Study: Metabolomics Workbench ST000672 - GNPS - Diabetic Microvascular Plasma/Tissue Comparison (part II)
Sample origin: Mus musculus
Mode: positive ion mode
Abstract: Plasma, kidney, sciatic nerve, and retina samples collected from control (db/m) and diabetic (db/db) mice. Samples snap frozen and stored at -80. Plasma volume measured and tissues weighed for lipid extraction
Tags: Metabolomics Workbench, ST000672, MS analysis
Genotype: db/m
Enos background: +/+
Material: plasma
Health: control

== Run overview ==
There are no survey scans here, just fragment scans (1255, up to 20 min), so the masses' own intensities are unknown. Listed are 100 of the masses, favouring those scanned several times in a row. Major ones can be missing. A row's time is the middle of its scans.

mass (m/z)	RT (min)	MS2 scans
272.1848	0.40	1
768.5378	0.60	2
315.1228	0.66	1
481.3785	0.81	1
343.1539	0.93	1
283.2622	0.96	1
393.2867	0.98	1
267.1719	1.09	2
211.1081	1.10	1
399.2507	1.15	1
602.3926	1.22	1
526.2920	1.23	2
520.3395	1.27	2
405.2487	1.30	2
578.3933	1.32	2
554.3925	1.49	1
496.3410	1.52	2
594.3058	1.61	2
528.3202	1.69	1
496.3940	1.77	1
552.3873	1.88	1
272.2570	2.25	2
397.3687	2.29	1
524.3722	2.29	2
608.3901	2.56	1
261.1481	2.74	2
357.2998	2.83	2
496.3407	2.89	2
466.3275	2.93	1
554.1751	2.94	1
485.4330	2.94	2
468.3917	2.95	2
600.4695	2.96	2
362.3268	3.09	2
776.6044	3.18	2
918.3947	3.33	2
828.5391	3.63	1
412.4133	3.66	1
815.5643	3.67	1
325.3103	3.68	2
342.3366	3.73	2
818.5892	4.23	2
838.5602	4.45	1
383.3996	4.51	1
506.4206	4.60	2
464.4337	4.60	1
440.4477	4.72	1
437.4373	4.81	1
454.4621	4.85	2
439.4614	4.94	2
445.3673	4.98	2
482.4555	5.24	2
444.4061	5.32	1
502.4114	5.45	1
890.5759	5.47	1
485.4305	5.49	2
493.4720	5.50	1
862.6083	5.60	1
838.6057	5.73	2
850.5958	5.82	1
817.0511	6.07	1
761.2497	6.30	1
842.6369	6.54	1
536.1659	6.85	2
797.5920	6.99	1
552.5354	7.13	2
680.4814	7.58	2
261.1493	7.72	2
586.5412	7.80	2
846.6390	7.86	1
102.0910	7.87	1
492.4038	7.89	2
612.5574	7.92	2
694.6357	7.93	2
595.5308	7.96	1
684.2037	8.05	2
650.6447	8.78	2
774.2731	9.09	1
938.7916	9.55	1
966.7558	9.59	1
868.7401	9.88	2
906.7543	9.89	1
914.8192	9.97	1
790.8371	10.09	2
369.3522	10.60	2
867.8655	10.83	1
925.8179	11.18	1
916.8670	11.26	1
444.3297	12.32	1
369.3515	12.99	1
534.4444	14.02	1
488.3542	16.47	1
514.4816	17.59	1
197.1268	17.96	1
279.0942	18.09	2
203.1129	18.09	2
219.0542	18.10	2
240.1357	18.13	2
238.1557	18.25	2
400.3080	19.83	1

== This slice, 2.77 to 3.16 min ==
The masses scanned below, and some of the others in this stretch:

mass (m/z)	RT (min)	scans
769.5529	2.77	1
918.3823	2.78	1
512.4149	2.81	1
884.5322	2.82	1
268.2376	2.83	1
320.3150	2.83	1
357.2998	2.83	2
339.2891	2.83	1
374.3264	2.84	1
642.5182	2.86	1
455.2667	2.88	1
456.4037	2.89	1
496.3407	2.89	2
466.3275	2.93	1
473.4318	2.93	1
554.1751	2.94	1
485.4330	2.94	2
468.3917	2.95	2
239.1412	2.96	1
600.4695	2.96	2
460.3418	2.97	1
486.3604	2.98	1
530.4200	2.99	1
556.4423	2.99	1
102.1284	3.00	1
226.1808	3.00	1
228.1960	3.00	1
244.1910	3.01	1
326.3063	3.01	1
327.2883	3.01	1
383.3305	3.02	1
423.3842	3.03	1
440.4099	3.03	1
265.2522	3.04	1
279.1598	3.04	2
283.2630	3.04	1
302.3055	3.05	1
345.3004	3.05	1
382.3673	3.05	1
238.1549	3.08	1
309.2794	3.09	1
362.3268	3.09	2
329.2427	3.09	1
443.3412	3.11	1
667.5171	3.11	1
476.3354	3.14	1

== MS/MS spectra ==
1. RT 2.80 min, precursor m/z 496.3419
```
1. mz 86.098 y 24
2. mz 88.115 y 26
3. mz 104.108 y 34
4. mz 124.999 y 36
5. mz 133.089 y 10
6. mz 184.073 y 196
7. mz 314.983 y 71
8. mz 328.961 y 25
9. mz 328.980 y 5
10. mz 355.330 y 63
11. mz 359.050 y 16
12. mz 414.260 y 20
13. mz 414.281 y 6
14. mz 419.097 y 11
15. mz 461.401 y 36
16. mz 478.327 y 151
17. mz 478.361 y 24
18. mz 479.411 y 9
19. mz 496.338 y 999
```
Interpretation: Ion formula C24H51NO7P+; adduct and structure open.

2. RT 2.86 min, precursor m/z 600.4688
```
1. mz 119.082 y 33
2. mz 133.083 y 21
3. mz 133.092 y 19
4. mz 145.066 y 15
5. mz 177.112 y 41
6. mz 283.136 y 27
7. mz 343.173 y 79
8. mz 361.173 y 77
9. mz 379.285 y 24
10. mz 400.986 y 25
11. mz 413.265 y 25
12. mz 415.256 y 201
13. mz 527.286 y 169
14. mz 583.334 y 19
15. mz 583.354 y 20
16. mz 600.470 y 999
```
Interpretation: [M+NH4]+ of C30H62O10; a weak lead is Polidocanol, CCCCCCCCCCCCOCCOCCOCCOCCOCCOCCOCCOCCOCCO or something close to it.

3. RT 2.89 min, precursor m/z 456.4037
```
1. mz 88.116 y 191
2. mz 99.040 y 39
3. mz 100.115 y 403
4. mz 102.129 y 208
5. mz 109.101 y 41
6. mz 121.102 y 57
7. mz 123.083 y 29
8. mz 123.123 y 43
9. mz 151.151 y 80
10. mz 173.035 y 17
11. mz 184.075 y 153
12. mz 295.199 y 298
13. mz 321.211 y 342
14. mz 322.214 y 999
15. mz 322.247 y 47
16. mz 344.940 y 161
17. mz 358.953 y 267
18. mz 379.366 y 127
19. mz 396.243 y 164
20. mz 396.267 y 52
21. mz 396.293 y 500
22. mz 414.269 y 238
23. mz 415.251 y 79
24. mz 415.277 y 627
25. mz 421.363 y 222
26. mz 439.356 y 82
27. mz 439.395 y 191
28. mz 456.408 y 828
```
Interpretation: By mass alone: 121.102 C9H13+, 102.129 C6H16N+. Formula: undetermined. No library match.

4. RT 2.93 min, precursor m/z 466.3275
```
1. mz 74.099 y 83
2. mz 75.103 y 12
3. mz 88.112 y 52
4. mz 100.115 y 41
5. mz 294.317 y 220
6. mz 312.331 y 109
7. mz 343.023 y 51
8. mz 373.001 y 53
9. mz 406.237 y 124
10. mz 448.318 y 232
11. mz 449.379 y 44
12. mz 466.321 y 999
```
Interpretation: Precursor loses H2O to 448.318. By mass alone: 88.112 C5H14N+. Formula: undetermined. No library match.

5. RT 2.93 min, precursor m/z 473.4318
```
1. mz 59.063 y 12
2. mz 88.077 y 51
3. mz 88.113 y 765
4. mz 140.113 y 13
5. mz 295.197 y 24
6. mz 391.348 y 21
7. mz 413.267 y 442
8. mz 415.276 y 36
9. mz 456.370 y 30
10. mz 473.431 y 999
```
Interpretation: By mass alone: 88.113 C5H14N+, 88.077 C4H10NO+. Formula: undetermined. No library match.

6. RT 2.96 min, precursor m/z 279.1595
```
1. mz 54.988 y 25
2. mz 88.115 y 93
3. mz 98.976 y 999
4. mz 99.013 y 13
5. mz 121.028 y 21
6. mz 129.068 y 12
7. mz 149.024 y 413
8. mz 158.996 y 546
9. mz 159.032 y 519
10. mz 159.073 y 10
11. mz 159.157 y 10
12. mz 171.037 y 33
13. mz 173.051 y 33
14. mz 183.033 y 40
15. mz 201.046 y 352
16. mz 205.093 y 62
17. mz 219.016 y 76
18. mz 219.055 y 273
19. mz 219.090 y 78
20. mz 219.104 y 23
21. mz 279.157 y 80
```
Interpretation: Probably not a sample metabolite as such: calcium adduct ion, CaC10H27N2O4+.

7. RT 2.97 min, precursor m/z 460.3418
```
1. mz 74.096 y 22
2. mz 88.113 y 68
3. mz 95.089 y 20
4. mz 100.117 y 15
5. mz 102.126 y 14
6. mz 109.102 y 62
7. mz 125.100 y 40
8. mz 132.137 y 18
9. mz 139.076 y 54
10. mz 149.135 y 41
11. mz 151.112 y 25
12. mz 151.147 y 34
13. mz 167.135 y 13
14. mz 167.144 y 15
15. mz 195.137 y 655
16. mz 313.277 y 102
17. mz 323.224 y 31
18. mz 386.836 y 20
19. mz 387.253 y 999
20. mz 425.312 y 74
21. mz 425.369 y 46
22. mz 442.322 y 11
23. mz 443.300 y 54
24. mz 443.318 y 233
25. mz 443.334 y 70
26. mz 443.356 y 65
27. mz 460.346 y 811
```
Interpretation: Ion formula C28H46NO4+; adduct and structure open.
Fragment ions:
  109.102: C8H13+
  139.076: C8H11O2+
  387.253: C24H35O4+ (C4H11N lost)
  443.318: C28H43O4+ (NH3 lost)
  460.346: C28H46NO4+ precursor

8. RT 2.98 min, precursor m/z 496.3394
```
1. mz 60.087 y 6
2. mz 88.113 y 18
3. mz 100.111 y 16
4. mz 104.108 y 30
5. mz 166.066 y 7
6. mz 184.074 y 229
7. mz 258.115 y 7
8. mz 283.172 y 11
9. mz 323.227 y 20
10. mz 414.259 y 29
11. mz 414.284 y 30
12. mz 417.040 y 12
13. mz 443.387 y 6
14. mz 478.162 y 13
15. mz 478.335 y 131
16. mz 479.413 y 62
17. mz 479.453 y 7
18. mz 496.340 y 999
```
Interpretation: LPC 16:0, C24H50NO7P, [M+H]+; lysophosphatidylcholine by its class-specific fragments.
Fragment ions:
  88.113: C5H14N+
  104.108: C5H14NO+
  184.074: C5H15NO4P+
  496.340: C24H51NO7P+ precursor

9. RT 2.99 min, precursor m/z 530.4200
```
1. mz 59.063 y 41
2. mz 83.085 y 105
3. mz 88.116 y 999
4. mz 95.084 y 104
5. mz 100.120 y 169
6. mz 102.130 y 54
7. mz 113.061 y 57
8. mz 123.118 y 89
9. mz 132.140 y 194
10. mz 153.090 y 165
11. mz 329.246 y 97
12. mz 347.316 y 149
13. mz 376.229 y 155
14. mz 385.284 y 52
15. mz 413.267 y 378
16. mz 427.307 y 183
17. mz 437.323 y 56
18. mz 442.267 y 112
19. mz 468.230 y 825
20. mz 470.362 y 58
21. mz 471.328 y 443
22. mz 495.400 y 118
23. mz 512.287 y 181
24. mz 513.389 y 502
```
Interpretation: By mass alone: 123.118 C9H15+, 113.061 C6H9O2+, 83.085 C6H11+. Formula: undetermined. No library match.

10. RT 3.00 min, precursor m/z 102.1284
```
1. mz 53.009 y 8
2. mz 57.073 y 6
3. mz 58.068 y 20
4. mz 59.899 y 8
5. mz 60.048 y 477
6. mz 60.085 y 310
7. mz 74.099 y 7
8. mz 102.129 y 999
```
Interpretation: Tentative composition C6H16N+.

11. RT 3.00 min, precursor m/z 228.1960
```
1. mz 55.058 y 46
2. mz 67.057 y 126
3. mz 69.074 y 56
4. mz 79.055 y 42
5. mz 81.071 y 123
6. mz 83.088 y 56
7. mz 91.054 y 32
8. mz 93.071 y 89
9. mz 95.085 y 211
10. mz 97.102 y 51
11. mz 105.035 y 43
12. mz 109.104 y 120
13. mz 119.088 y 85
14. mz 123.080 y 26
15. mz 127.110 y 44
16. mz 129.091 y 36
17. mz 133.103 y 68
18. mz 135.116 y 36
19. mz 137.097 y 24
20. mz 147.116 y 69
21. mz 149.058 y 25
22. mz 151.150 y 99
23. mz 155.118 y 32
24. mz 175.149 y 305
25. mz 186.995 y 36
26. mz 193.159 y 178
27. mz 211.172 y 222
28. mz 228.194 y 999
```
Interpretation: Precursor loses H2O + NH3 to 193.159. By mass alone: 97.102 C7H13+, 95.085 C7H11+, 81.071 C6H9+. Formula: undetermined. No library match.

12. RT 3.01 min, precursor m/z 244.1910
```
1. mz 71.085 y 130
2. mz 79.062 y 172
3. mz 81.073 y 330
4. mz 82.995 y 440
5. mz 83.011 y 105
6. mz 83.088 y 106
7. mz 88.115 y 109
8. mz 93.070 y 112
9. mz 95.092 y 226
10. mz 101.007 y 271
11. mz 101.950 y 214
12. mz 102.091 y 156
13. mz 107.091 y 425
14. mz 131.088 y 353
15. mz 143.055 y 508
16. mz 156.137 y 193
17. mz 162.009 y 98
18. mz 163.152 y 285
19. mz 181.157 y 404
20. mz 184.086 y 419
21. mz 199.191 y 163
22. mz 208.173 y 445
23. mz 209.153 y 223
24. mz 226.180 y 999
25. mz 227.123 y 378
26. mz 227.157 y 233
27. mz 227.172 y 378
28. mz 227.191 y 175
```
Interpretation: Precursor loses H2O to 226.180. By mass alone: 71.085 C5H11+. Formula: undetermined. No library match.

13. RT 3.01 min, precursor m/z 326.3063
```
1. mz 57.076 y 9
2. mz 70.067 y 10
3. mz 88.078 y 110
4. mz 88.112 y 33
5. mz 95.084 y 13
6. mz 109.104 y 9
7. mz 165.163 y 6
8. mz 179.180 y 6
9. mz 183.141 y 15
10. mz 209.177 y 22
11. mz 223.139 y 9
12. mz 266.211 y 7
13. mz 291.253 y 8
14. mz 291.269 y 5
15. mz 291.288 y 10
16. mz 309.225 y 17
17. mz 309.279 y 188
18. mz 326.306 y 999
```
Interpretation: Ion formula C20H40NO2+; adduct and structure open.
Fragment ions:
  88.112: C5H14N+
  309.279: C20H37O2+ (NH3 lost)
  326.306: C20H40NO2+ precursor

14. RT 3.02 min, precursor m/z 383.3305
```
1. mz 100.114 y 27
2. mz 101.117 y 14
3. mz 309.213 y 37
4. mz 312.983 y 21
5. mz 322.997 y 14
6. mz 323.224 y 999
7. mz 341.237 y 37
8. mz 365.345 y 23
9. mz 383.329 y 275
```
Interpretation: Ion formula C27H43O+; adduct and structure open. Possibly formed in the source. Some main peaks are unassigned, so the spectrum may be mixed.

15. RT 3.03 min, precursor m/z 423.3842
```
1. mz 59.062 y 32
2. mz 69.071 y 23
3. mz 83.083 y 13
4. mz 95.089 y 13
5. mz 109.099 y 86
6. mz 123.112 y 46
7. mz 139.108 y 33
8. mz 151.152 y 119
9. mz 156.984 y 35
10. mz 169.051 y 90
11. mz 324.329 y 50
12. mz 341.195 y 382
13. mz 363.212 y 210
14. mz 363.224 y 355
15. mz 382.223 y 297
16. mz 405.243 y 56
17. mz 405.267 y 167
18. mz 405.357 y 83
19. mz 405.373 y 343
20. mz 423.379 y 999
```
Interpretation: Precursor loses H2O to 405.373. By mass alone: 69.071 C5H9+. Formula: undetermined. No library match.

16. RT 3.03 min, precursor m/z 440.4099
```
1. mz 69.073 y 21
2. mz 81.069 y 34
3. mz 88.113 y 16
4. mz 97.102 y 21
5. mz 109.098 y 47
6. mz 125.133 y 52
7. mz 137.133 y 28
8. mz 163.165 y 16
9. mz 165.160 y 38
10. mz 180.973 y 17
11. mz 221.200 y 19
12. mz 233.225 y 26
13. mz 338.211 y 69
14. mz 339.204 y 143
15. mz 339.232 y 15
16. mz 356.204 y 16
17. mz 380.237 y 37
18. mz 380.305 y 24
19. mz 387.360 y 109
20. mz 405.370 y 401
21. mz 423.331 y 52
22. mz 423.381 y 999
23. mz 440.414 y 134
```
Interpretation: Ion formula C27H54NO3+; adduct and structure open. A better scan would help confirm this.

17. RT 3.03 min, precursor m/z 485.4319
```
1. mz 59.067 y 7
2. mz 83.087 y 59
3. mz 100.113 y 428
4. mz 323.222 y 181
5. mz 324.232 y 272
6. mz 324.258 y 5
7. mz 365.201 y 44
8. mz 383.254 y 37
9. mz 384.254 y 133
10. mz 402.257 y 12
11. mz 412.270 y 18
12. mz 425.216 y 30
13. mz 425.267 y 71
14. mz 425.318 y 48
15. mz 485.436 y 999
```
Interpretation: By mass alone: 100.113 C6H14N+, 83.087 C6H11+. Formula: undetermined. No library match.

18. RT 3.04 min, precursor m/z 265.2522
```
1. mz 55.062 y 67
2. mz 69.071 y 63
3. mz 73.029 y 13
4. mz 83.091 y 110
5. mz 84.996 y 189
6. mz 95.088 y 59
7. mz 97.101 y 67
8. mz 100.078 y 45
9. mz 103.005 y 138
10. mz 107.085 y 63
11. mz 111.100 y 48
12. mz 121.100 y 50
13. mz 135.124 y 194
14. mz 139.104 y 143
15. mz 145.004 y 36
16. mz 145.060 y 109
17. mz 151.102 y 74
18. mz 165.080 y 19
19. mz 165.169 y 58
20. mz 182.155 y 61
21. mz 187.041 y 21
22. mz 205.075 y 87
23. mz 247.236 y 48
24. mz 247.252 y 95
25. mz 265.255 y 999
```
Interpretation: Tentative composition C18H33O+. This ion alone may not settle the call.

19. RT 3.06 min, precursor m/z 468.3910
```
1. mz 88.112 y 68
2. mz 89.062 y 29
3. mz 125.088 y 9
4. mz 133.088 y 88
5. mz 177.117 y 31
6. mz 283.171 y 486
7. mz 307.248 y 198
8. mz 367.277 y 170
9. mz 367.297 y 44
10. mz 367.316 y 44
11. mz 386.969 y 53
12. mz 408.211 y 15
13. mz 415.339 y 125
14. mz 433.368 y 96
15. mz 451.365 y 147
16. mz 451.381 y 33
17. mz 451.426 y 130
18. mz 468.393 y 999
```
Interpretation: Tentative composition C24H54NO7+. The call may need more than this one scan.

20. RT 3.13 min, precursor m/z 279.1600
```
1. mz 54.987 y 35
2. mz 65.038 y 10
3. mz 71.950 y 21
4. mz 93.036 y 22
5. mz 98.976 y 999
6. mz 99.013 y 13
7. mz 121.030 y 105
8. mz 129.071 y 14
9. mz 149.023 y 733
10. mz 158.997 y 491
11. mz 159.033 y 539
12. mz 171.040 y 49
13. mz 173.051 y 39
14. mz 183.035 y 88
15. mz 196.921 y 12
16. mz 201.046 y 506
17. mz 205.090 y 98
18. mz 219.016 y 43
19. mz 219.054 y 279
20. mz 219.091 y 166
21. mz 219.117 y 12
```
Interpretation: Probably not a sample metabolite as such: calcium adduct ion, CaC10H27N2O4+.

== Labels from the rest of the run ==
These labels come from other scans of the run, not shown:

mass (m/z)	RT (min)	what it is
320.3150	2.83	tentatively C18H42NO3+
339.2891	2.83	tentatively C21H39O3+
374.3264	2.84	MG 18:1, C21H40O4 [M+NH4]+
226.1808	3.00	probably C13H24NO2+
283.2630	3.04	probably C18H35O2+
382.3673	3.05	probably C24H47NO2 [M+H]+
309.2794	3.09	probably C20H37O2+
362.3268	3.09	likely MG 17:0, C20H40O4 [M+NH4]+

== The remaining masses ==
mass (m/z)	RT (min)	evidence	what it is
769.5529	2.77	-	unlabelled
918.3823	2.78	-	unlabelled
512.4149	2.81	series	likely a PEG-type polymer or detergent, one of a series 44.026 Da apart in neutral mass
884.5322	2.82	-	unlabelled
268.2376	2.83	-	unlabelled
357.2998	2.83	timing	probably [M+H]+ of the molecule that gives 374.3264 (MG 18:1)
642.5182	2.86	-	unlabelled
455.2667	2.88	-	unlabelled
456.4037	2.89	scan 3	unlabelled
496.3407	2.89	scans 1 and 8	LPC 16:0, C24H50NO7P [M+H]+
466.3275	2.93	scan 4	unlabelled
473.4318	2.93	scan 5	unlabelled
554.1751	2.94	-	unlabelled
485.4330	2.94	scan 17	unlabelled
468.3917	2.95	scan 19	tentatively C24H54NO7+, in a PEG-type series, so probably a contaminant
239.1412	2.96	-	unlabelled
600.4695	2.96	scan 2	tentatively Polidocanol or an isomer, C30H62O10 [M+NH4]+, usually a lab contaminant
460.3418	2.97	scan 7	C28H46NO4+
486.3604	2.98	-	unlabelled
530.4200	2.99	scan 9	unlabelled
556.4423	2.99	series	likely a PEG-type polymer or detergent, one of a series 44.026 Da apart in neutral mass
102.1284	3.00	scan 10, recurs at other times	tentatively C6H16N+ (perhaps background, or a peak's tail)
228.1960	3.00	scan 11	unlabelled
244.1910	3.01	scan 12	unlabelled
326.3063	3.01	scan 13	C20H40NO2+
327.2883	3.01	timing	probably [M+H-H2O]+ of the molecule that gives 362.3268 (likely MG 17:0)
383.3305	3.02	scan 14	probably C27H43O+ (the spectrum may be mixed)
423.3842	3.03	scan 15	unlabelled
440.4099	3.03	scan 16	probably C27H54NO3+
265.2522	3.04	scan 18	tentatively C18H33O+
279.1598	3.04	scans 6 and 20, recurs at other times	probably a calcium adduct ion (perhaps background, or a peak's tail)
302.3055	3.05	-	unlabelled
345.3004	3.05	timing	probably [M+H]+ of the molecule that gives 362.3268 (likely MG 17:0)
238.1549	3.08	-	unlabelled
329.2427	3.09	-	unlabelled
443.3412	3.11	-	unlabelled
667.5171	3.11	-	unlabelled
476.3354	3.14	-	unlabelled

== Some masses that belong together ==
- At 2.84 min, 2 masses probably come from one molecule, MG 18:1 (C21H40O4): 374.3264 [M+NH4]+ and 357.2998 [M+H]+.
- At 3.09 min, 3 masses probably come from one molecule, likely MG 17:0 (C20H40O4): 362.3268 [M+NH4]+, 345.3004 [M+H]+ and 327.2883 [M+H-H2O]+.